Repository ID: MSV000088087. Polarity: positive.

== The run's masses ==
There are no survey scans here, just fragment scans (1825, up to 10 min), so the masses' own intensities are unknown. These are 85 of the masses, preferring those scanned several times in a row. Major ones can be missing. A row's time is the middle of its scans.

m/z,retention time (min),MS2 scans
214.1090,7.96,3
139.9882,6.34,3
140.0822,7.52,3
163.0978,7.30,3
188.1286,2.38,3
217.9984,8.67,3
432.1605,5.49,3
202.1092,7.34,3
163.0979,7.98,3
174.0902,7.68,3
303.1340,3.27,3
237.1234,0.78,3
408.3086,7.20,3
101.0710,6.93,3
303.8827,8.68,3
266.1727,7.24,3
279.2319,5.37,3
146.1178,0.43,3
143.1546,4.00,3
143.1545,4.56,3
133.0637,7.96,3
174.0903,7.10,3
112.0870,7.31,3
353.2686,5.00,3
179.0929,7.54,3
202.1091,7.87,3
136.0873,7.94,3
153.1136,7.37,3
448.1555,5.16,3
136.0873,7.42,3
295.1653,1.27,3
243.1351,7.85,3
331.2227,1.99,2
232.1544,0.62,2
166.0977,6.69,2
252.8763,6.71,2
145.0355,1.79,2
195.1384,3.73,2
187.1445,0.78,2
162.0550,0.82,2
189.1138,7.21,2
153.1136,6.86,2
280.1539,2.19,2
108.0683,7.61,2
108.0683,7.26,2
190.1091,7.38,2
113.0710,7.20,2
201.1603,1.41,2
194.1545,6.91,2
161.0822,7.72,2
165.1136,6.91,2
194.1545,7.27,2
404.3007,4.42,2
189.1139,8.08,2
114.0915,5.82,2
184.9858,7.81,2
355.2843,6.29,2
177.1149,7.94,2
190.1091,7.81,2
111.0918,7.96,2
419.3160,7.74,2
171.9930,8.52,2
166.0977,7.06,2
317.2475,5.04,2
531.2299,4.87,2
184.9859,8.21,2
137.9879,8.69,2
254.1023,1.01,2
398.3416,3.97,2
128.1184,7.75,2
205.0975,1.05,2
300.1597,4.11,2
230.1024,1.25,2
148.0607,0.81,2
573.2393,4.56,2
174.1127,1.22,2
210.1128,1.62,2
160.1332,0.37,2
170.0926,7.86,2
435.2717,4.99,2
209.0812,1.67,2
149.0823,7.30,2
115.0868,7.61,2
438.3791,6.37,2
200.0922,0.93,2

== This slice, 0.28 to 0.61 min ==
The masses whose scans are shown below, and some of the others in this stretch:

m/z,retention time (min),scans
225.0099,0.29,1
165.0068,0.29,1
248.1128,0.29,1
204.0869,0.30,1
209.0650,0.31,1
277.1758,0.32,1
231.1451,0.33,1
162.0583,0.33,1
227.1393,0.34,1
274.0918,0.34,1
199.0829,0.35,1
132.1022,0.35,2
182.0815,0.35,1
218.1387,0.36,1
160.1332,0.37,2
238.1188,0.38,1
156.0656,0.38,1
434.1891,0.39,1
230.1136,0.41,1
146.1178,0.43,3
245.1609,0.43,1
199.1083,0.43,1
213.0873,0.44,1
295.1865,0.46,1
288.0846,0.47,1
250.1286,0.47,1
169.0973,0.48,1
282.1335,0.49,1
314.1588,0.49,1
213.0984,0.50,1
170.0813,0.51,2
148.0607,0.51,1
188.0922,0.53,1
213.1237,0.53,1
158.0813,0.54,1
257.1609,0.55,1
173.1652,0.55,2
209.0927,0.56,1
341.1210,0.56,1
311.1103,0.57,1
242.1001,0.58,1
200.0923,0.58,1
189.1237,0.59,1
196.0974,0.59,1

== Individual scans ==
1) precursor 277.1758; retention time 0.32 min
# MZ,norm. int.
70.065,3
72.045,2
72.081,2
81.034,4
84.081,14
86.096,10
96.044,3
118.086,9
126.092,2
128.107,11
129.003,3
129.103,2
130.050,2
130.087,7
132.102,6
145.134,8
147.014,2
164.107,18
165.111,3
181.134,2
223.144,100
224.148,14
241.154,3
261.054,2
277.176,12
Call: C12H25N2O5+; most likely C12H24N2O5 as [M+H]+. No structure assigned. Class: Organooxygen compounds.
Possible structures for C12H24N2O5 [M+H]+ (probability): CC(=O)NCCCCCNCC(=O)C(O)C(O)CO (in silico), p=0.15; CC(=O)NCCCCCNCC1(O)OCC(O)C1O (in silico), p=0.05; other, p=0.80
Peak formulas, by exact mass: 81.034 C5H5O+; 84.081 C5H10N+ (loss of C7H15NO5); 86.096 C5H12N+ (loss of C7H13NO5); 118.086 C5H12NO2+ (loss of C7H13NO3); 128.107 C7H14NO+ (loss of C5H11NO4); 130.087 C6H12NO2+ (loss of C6H13NO3); 132.102 C6H14NO2+ (loss of C6H11NO3); 145.134 C7H17N2O+ (loss of C5H8O4); 164.107 C10H14NO+; 223.144 C12H19N2O2+ (loss of 3 H2O); 277.176 C12H25N2O5+ precursor

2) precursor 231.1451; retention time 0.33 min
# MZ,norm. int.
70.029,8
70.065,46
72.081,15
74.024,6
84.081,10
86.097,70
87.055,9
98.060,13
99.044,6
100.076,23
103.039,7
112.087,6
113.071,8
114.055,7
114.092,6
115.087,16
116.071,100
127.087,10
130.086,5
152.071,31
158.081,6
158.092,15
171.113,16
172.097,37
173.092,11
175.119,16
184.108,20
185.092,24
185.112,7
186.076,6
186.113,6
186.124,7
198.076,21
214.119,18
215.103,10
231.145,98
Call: C9H19N4O3+; most likely C9H18N4O3 as [M+H]+. No structure assigned. Class: Carboxylic acids and derivatives.
Peak formulas, by exact mass: 70.029 C3H4NO+ (loss of C6H15N3O2); 70.065 C4H8N+ (loss of C5H11N3O3); 72.081 C4H10N+ (loss of C5H9N3O3); 74.024 C2H4NO2+ (loss of C7H15N3O); 84.081 C5H10N+ (loss of C4H9N3O3); 86.097 C5H12N+ (loss of C4H7N3O3); 87.055 C3H7N2O+ (loss of C6H12N2O2); 98.060 C5H8NO+ (loss of C4H11N3O2); 99.044 C5H7O2+ (loss of C4H12N4O); 100.076 C5H10NO+ (loss of C4H9N3O2); 103.039 C4H7O3+ (loss of C5H12N4); 112.087 C5H10N3+ (loss of C4H9NO3); 113.071 C5H9N2O+ (loss of C4H10N2O2); 114.055 C5H8NO2+ (loss of C4H11N3O); 114.092 C6H12NO+ (loss of C3H7N3O2); 115.087 C5H11N2O+ (loss of C4H8N2O2); 116.071 C5H10NO2+ (loss of C4H9N3O); 127.087 C6H11N2O+ (loss of C3H8N2O2); 130.086 C6H12NO2+ (loss of C3H7N3O); 152.071 C8H10NO2+; 158.081 C7H12NO3+ (loss of C2H7N3); 158.092 C6H12N3O2+ (loss of C3H7NO); 171.113 C8H15N2O2+ (loss of CH4N2O); 172.097 C8H14NO3+ (loss of CH5N3); 173.092 C7H13N2O3+ (loss of C2H6N2); 175.119 C6H15N4O2+ (loss of C3H4O); 184.108 C8H14N3O2+ (loss of CH5NO); 185.092 C8H13N2O3+ (loss of CH6N2); 186.124 C8H16N3O2+ (loss of CH3NO); 214.119 C9H16N3O3+ (loss of NH3); 231.145 C9H19N4O3+ precursor

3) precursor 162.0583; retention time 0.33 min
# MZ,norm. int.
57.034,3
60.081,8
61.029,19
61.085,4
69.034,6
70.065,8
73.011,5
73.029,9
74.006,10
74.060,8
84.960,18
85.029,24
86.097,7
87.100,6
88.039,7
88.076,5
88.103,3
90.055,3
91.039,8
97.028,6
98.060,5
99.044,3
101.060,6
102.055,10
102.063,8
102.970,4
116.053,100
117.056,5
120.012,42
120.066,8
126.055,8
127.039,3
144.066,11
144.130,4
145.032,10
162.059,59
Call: C6H12NO2S+; most likely C6H11NO2S as [M+H]+. No structure assigned. Class: Carboxylic acids and derivatives.
Possible structures for C6H11NO2S [M+H]+ (probability): S-allyl-L-cysteine, C=CCSCC(N)C(=O)O, p=0.31; 6-methylthiomorpholine-3-carboxylic acid, CC1CNC(C(=O)O)CS1, p=0.04; other, p=0.65
Peak formulas, by exact mass: 60.081 C3H10N+ (loss of C3H2O2S); 61.029 C2H5O2+ (loss of C4H7NS); 69.034 C4H5O+ (loss of C2H7NOS); 70.065 C4H8N+ (loss of C2H4O2S); 73.011 C3H5S+ (loss of C3H7NO2); 73.029 C3H5O2+ (loss of C3H7NS); 74.006 C2H4NS+ (loss of C4H8O2); 74.060 C3H8NO+ (loss of C3H4OS); 85.029 C4H5O2+ (loss of C2H7NS); 86.097 C5H12N+ (loss of CO2S); 88.039 C3H6NO2+ (loss of C3H6S); 88.076 C4H10NO+ (loss of C2H2OS); 97.028 C5H5O2+; 98.060 C5H8NO+ (loss of CH4OS); 101.060 C5H9O2+ (loss of CH3NS); 102.055 C4H8NO2+ (loss of C2H4S); 116.053 C5H10NS+ (loss of CH2O2); 120.012 C3H6NO2S+ (loss of C3H6); 126.055 C6H8NO2+; 145.032 C6H9O2S+ (loss of NH3); 162.059 C6H12NO2S+ precursor

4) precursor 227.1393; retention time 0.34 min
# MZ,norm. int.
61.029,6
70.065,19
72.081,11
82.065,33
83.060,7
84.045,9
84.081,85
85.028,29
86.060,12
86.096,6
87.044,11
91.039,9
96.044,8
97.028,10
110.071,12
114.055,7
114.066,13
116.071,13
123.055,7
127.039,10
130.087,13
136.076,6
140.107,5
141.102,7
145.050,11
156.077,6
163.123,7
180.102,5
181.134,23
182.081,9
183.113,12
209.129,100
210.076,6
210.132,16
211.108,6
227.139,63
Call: C11H19N2O3+; most likely C11H18N2O3 as [M+H]+. No structure assigned.
Peak formulas, by exact mass: 61.029 C2H5O2+ (loss of C9H14N2O); 70.065 C4H8N+ (loss of C7H11NO3); 72.081 C4H10N+ (loss of C7H9NO3); 82.065 C5H8N+ (loss of C6H11NO3); 83.060 C4H7N2+ (loss of C7H12O3); 84.045 C4H6NO+ (loss of C7H13NO2); 84.081 C5H10N+ (loss of C6H9NO3); 85.028 C4H5O2+ (loss of C7H14N2O); 86.060 C4H8NO+ (loss of C7H11NO2); 86.096 C5H12N+ (loss of C6H7NO3); 87.044 C4H7O2+ (loss of C7H12N2O); 91.039 C3H7O3+ (loss of C8H12N2); 96.044 C5H6NO+ (loss of C6H13NO2); 97.028 C5H5O2+ (loss of C6H14N2O); 114.055 C5H8NO2+ (loss of C6H11NO); 116.071 C5H10NO2+ (loss of C6H9NO); 123.055 C6H7N2O+ (loss of C5H12O2); 127.039 C6H7O3+ (loss of C5H12N2); 130.087 C6H12NO2+ (loss of C5H7NO); 136.076 C8H10NO+ (loss of C3H9NO2); 140.107 C8H14NO+ (loss of C3H5NO2); 141.102 C7H13N2O+ (loss of C4H6O2); 163.123 C10H15N2+ (loss of CH2O2 + H2O); 180.102 C10H14NO2+ (loss of CH5NO); 181.134 C10H17N2O+ (loss of CH2O2); 182.081 C9H12NO3+ (loss of C2H7N); 183.113 C9H15N2O2+ (loss of C2H4O); 209.129 C11H17N2O2+ (loss of H2O); 211.108 C10H15N2O3+ (loss of CH4); 227.139 C11H19N2O3+ precursor

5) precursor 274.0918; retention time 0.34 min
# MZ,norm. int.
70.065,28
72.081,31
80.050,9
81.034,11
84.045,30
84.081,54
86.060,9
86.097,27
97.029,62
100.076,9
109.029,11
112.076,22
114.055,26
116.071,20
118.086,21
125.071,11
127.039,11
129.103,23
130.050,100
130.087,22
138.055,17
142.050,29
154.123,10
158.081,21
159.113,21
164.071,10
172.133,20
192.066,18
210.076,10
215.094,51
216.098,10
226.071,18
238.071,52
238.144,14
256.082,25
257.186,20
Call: Ion formula C11H16NO7+; adduct and structure open.
Peak formulas, by exact mass: 70.065 C4H8N+; 72.081 C4H10N+; 80.050 C5H6N+ (loss of C6H10O7); 81.034 C5H5O+ (loss of C6H11NO6); 84.045 C4H6NO+ (loss of C7H10O6); 84.081 C5H10N+ (loss of C6H6O7); 86.060 C4H8NO+ (loss of C7H8O6); 86.097 C5H12N+ (loss of C6H4O7); 97.029 C5H5O2+ (loss of C6H11NO5); 100.076 C5H10NO+ (loss of C6H6O6); 109.029 C6H5O2+ (loss of C5H11NO5); 112.076 C6H10NO+ (loss of C5H6O6); 114.055 C5H8NO2+ (loss of C6H8O5); 116.071 C5H10NO2+ (loss of C6H6O5); 118.086 C5H12NO2+ (loss of C6H4O5); 127.039 C6H7O3+ (loss of C5H9NO4); 130.050 C5H8NO3+ (loss of C6H8O4); 130.087 C6H12NO2+ (loss of C5H4O5); 138.055 C7H8NO2+ (loss of C4H8O5); 142.050 C6H8NO3+ (loss of C5H8O4); 158.081 C7H12NO3+ (loss of C4H4O4); 164.071 C9H10NO2+ (loss of C2H6O5); 192.066 C10H10NO3+; 210.076 C10H12NO4+ (loss of CH2O2 + H2O); 226.071 C10H12NO5+ (loss of CH4O2); 238.071 C11H12NO5+ (loss of 2 H2O); 256.082 C11H14NO6+ (loss of H2O)

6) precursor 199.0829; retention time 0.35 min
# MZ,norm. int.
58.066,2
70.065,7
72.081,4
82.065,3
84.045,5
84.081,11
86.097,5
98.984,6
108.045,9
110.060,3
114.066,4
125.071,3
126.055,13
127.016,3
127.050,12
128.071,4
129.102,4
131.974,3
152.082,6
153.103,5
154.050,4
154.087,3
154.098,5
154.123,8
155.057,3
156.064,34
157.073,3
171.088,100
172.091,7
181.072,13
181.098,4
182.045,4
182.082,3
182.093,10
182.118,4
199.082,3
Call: C7H11N4O3+; most likely C7H10N4O3 as [M+H]+. No structure assigned.
Peak formulas, by exact mass: 70.065 C4H8N+ (loss of C3H3N3O3); 72.081 C4H10N+ (loss of C3HN3O3); 84.045 C4H6NO+ (loss of C3H5N3O2); 84.081 C5H10N+ (loss of C2HN3O3); 108.045 C6H6NO+ (loss of CH5N3O2); 126.055 C6H8NO2+ (loss of CH3N3O); 127.050 C5H7N2O2+ (loss of C2H4N2O); 156.064 C5H8N4O2+•; 171.088 C6H11N4O2+ (loss of CO); 181.072 C7H9N4O2+ (loss of H2O); 199.082 C7H11N4O3+ precursor

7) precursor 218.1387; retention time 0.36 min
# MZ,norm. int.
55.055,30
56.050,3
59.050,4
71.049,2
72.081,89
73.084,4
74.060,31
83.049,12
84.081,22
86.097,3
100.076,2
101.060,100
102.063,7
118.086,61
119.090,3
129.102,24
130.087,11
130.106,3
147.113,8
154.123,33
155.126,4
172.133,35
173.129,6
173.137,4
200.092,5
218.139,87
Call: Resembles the [M+H]+ spectrum of 3-hydroxypentanoyl leucine (CCC(O)CC(=O)NC(CC(C)C)C(=O)O, m/z 232.1543); the precursor differs by -CH2. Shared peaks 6, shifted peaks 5. Likely C10H19NO4, observed as [M+H]+. The scaffold is a hypothesis.
Peak formulas, by exact mass: 55.055 C4H7+ (loss of C6H13NO4); 59.050 C3H7O+ (loss of C7H13NO3); 72.081 C4H10N+ (loss of C6H10O4); 83.049 C5H7O+ (loss of C5H13NO3); 86.097 C5H12N+ (loss of C5H8O4); 100.076 C5H10NO+ (loss of C5H10O3); 101.060 C5H9O2+ (loss of C5H11NO2); 118.086 C5H12NO2+ (loss of C5H8O2); 130.087 C6H12NO2+ (loss of C4H8O2); 154.123 C9H16NO+ (loss of CH2O2 + H2O); 172.133 C9H18NO2+ (loss of CH2O2); 218.139 C10H20NO4+ precursor

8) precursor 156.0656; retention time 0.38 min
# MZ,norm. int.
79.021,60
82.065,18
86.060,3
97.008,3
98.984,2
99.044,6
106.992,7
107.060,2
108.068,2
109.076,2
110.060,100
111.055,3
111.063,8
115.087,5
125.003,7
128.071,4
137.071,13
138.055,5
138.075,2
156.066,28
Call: C7H10NO3+; most likely C7H9NO3 as [M+H]+. No structure assigned.
Peak formulas, by exact mass: 82.065 C5H8N+ (loss of C2H2O3); 99.044 C5H7O2+ (loss of C2H3NO); 110.060 C6H8NO+ (loss of CH2O2); 138.055 C7H8NO2+ (loss of H2O); 156.066 C7H10NO3+ precursor

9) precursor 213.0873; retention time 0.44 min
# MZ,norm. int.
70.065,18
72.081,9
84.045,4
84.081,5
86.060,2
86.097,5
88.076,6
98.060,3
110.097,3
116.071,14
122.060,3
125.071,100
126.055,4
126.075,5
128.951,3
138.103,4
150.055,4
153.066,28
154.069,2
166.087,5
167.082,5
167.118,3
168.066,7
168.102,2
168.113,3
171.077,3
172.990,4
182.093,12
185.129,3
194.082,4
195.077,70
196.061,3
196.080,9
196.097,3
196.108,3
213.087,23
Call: [M+H]+ of C9H12N2O4; a weak lead is O=C(O)CC1NC(=O)C2CCCN2C1=O or something close to it.
Peak formulas, by exact mass: 70.065 C4H8N+ (loss of C5H5NO4); 72.081 C4H10N+ (loss of C5H3NO4); 84.081 C5H10N+ (loss of C4H3NO4); 88.076 C4H10NO+ (loss of C5H3NO3); 116.071 C5H10NO2+ (loss of C4H3NO2); 125.071 C6H9N2O+ (loss of C3H4O3); 153.066 C7H9N2O2+ (loss of C2H4O2); 167.082 C8H11N2O2+ (loss of CH2O2); 168.066 C8H10NO3+ (loss of CH3NO); 195.077 C9H11N2O3+ (loss of H2O); 213.087 C9H13N2O4+ precursor

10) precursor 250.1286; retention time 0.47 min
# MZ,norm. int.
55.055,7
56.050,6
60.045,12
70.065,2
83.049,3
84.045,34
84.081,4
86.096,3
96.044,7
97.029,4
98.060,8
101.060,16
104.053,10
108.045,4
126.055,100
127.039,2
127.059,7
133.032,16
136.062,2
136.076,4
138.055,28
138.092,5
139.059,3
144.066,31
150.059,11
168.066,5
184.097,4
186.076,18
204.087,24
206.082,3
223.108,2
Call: Ion formula C10H20NO6+; adduct and structure open. Class: Organooxygen compounds.
Peak formulas, by exact mass: 55.055 C4H7+ (loss of C6H13NO6); 56.050 C3H6N+ (loss of C7H14O6); 60.045 C2H6NO+ (loss of C8H14O5); 84.045 C4H6NO+ (loss of C6H14O5); 96.044 C5H6NO+; 97.029 C5H5O2+; 98.060 C5H8NO+ (loss of C5H12O5); 101.060 C5H9O2+ (loss of C5H11NO4); 126.055 C6H8NO2+; 136.076 C8H10NO+; 138.055 C7H8NO2+; 138.092 C8H12NO+; 144.066 C6H10NO3+ (loss of C4H10O3); 168.066 C8H10NO3+; 186.076 C8H12NO4+; 204.087 C8H14NO5+ (loss of C2H6O)

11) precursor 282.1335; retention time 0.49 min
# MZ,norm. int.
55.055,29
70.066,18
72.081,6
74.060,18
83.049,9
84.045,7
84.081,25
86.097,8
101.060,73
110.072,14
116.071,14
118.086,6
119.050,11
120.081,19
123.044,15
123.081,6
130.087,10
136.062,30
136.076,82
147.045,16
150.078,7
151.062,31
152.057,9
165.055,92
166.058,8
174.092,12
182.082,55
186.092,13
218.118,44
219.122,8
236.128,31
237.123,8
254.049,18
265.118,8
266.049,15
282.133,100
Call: C14H20NO5+; most likely C14H19NO5 as [M+H]+. No structure assigned. Class: Carboxylic acids and derivatives.
Possible structures for C14H19NO5 [M+H]+ (probability): CC(CCC(=O)O)NC(Cc1ccc(O)cc1)C(=O)O (in silico), p=0.05; O=C(CCCCO)NC(Cc1ccc(O)cc1)C(=O)O (in silico), p=0.03; O=C(O)CCCCNC(Cc1ccc(O)cc1)C(=O)O (in silico), p=0.03; other, p=0.89
Peak formulas, by exact mass: 55.055 C4H7+; 70.066 C4H8N+; 72.081 C4H10N+; 74.060 C3H8NO+; 83.049 C5H7O+ (loss of C9H13NO4); 84.045 C4H6NO+ (loss of C10H14O4); 84.081 C5H10N+ (loss of C9H10O5); 86.097 C5H12N+ (loss of C9H8O5); 101.060 C5H9O2+ (loss of C9H11NO3); 116.071 C5H10NO2+ (loss of C9H10O3); 118.086 C5H12NO2+ (loss of C9H8O3); 119.050 C8H7O+ (loss of C6H13NO4); 120.081 C8H10N+ (loss of C6H10O5); 123.044 C7H7O2+ (loss of C7H13NO3); 123.081 C8H11O+ (loss of C6H9NO4); 130.087 C6H12NO2+ (loss of C8H8O3); 136.076 C8H10NO+ (loss of C6H10O4); 147.045 C9H7O2+ (loss of C5H13NO3); 165.055 C9H9O3+ (loss of C5H11NO2); 174.092 C11H12NO+ (loss of C3H8O4); 182.082 C9H12NO3+ (loss of C5H8O2); 186.092 C12H12NO+; 218.118 C13H16NO2+ (loss of CH2O2 + H2O); 236.128 C13H18NO3+ (loss of CH2O2); 282.133 C14H20NO5+ precursor

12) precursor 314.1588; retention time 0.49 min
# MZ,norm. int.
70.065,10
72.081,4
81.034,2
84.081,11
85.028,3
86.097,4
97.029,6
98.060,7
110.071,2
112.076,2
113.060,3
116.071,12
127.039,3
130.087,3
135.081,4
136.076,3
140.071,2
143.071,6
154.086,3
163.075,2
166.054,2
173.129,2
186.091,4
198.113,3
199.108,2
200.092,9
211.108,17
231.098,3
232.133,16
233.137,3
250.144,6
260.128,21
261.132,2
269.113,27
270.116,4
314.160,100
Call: Precursor loses 3 H2O to 260.128, CH2O2 + H2O to 250.144. Low-mass fragments fit 173.129 C8H17N2O2+, 154.086 C8H12NO2+, 143.071 C7H11O3+, 140.071 C7H10NO2+, 136.076 C8H10NO+, 135.081 C9H11O+, 130.087 C6H12NO2+, 127.039 C6H7O3+, 116.071 C5H10NO2+, 113.060 C6H9O2+, 112.076 C6H10NO+, 110.071 C5H8N3+, 98.060 C5H8NO+, 97.029 C5H5O2+, 86.097 C5H12N+, 85.028 C4H5O2+, 84.081 C5H10N+, 81.034 C5H5O+, 72.081 C4H10N+, 70.065 C4H8N+.

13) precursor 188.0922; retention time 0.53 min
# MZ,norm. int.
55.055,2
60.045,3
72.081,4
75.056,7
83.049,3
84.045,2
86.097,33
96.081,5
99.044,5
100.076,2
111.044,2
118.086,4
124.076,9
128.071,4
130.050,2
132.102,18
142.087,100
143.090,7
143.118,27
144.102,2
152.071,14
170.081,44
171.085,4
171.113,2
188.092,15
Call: C8H14NO4+; most likely C8H13NO4 as [M+H]+. No structure assigned.
Possible structures for C8H13NO4 [M+H]+ (probability): 2-amino-6,7-dioxooctanoic acid, CC(=O)C(=O)CCCC(N)C(=O)O, p=0.07; CC(C)C(=O)C(=O)NC(C)C(=O)O (in silico), p=0.06; other, p=0.87
Peak formulas, by exact mass: 72.081 C4H10N+ (loss of C4H4O4); 86.097 C5H12N+ (loss of C3H2O4); 96.081 C6H10N+ (loss of C2H4O4); 99.044 C5H7O2+ (loss of C3H7NO2); 118.086 C5H12NO2+ (loss of C3H2O2); 124.076 C7H10NO+ (loss of CH2O2 + H2O); 132.102 C6H14NO2+ (loss of C2O2); 142.087 C7H12NO2+ (loss of CH2O2); 152.071 C8H10NO2+ (loss of 2 H2O); 170.081 C8H12NO3+ (loss of H2O); 188.092 C8H14NO4+ precursor

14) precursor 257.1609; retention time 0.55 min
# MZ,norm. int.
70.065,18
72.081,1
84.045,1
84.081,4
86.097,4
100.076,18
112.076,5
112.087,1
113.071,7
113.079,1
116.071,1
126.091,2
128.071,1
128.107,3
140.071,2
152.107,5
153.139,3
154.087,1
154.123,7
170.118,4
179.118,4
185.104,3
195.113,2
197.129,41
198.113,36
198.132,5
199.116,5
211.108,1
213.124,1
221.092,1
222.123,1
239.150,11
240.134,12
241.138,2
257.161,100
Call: C11H21N4O3+; most likely C11H20N4O3 as [M+H]+. No structure assigned. Class: Carboxylic acids and derivatives.
Peak formulas, by exact mass: 70.065 C4H8N+ (loss of C7H13N3O3); 84.081 C5H10N+ (loss of C6H11N3O3); 86.097 C5H12N+ (loss of C6H9N3O3); 100.076 C5H10NO+ (loss of C6H11N3O2); 112.076 C6H10NO+ (loss of C5H11N3O2); 113.071 C5H9N2O+ (loss of C6H12N2O2); 126.091 C7H12NO+ (loss of C4H9N3O2); 128.107 C7H14NO+ (loss of C4H7N3O2); 140.071 C7H10NO2+ (loss of C4H11N3O); 152.107 C9H14NO+ (loss of C2H7N3O2); 153.139 C9H17N2+ (loss of C2H4N2O3); 154.123 C9H16NO+ (loss of C2H5N3O2); 170.118 C9H16NO2+ (loss of C2H5N3O); 179.118 C10H15N2O+ (loss of CH6N2O2); 185.104 C7H13N4O2+ (loss of C4H8O); 195.113 C10H15N2O2+ (loss of CH6N2O); 197.129 C10H17N2O2+ (loss of CH4N2O); 198.113 C10H16NO3+ (loss of CH5N3); 239.150 C11H19N4O2+ (loss of H2O); 240.134 C11H18N3O3+ (loss of NH3); 257.161 C11H21N4O3+ precursor

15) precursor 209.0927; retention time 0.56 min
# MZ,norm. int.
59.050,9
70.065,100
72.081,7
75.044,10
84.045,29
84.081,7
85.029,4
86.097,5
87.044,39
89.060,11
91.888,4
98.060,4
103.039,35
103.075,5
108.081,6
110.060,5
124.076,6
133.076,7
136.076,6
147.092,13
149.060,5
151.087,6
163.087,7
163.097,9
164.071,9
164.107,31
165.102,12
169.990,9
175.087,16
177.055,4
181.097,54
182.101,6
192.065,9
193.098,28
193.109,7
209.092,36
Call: Tentative composition C10H13N2O3+.
Peak formulas, by exact mass: 59.050 C3H7O+ (loss of C7H6N2O2); 70.065 C4H8N+ (loss of C6H5NO3); 72.081 C4H10N+ (loss of C6H3NO3); 75.044 C3H7O2+ (loss of C7H6N2O); 84.045 C4H6NO+ (loss of C6H7NO2); 84.081 C5H10N+ (loss of C5H3NO3); 87.044 C4H7O2+ (loss of C6H6N2O); 89.060 C4H9O2+ (loss of C6H4N2O); 103.039 C4H7O3+ (loss of C6H6N2); 108.081 C7H10N+ (loss of C3H3NO3); 110.060 C6H8NO+ (loss of C4H5NO2); 124.076 C7H10NO+ (loss of C3H3NO2); 133.076 C8H9N2+ (loss of C2H4O3); 136.076 C8H10NO+ (loss of C2H3NO2); 147.092 C9H11N2+ (loss of CH2O3); 149.060 C9H9O2+ (loss of CH4N2O); 151.087 C8H11N2O+ (loss of C2H2O2); 163.087 C9H11N2O+ (loss of CH2O2); 164.071 C9H10NO2+ (loss of CH3NO); 165.102 C9H13N2O+ (loss of CO2); 181.097 C9H13N2O2+ (loss of CO); 192.065 C10H10NO3+ (loss of NH3); 209.092 C10H13N2O3+ precursor

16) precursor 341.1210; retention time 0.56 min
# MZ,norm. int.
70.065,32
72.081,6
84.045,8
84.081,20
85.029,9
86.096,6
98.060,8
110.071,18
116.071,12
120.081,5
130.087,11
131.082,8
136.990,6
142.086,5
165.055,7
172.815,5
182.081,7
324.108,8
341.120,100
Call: Tentative formulas, best first: C12H17N6O6+, score 0.50. Low-mass fragments fit 142.086 C7H12NO2+, 131.082 C5H11N2O2+, 130.087 C6H12NO2+, 120.081 C8H10N+, 116.071 C5H10NO2+, 110.071 C5H8N3+, 98.060 C5H8NO+, 86.096 C5H12N+, 85.029 C4H5O2+, 84.081 C5H10N+, 84.045 C4H6NO+, 72.081 C4H10N+, 70.065 C4H8N+.

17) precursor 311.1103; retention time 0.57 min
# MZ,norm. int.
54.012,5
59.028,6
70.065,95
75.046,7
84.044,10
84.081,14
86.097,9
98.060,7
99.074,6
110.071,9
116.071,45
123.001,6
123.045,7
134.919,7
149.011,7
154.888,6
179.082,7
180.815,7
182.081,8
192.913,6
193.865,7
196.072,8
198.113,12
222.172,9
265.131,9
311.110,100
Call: Tentative formulas, best first: C11H15N6O5+, score 0.22. Low-mass fragments fit 116.071 C5H10NO2+, 110.071 C5H8N3+, 98.060 C5H8NO+, 86.097 C5H12N+, 84.081 C5H10N+, 84.044 C4H6NO+, 70.065 C4H8N+.

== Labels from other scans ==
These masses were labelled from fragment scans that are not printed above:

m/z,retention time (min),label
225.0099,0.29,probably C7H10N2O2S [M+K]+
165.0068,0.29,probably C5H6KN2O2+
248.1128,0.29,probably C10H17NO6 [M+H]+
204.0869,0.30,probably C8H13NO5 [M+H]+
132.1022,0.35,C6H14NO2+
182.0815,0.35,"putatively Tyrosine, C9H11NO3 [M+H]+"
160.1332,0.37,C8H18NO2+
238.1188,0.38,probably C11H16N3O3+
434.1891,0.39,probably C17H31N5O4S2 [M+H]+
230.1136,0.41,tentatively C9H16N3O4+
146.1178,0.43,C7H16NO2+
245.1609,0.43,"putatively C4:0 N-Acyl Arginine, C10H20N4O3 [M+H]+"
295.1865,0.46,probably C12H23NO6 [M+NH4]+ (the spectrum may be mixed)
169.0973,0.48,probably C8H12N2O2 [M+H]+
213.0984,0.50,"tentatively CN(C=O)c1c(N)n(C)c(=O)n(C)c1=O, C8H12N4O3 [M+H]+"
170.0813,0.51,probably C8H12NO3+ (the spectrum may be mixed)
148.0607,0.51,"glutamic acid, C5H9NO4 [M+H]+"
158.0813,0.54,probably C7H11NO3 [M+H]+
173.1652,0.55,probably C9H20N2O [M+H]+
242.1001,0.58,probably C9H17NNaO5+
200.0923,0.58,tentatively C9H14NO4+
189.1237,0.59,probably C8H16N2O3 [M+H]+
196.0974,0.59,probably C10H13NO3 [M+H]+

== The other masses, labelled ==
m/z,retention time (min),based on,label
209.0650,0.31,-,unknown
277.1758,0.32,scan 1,probably C12H24N2O5 [M+H]+
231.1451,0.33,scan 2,probably C9H18N4O3 [M+H]+
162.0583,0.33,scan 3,probably C6H11NO2S [M+H]+
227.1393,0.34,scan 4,probably C11H18N2O3 [M+H]+
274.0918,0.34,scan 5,C11H16NO7+
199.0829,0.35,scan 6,probably C7H10N4O3 [M+H]+
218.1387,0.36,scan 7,probably C10H19NO4 [M+H]+
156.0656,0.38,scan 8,probably C7H9NO3 [M+H]+
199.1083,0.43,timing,probably [M+NH4]+ of the molecule that gives 182.0815 (putatively Tyrosine)
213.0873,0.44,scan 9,"tentatively O=C(O)CC1NC(=O)C2CCCN2C1=O or an isomer, C9H12N2O4 [M+H]+"
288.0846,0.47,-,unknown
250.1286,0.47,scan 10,C10H20NO6+
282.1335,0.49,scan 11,probably C14H19NO5 [M+H]+
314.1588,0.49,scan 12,unknown
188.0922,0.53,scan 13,probably C8H13NO4 [M+H]+
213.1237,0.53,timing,probably [M+NH4]+ of the molecule that gives 196.0974 (C10H13NO3)
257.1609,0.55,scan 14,probably C11H20N4O3 [M+H]+
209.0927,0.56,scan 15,tentatively C10H13N2O3+
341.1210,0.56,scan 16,unknown
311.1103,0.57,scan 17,unknown

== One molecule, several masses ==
- At 0.35 min, 2 masses probably come from one molecule, putatively Tyrosine (C9H11NO3): 182.0815 [M+H]+ and 199.1083 [M+NH4]+.
- At 0.59 min, 2 masses probably come from one molecule, C10H13NO3: 196.0974 [M+H]+ and 213.1237 [M+NH4]+.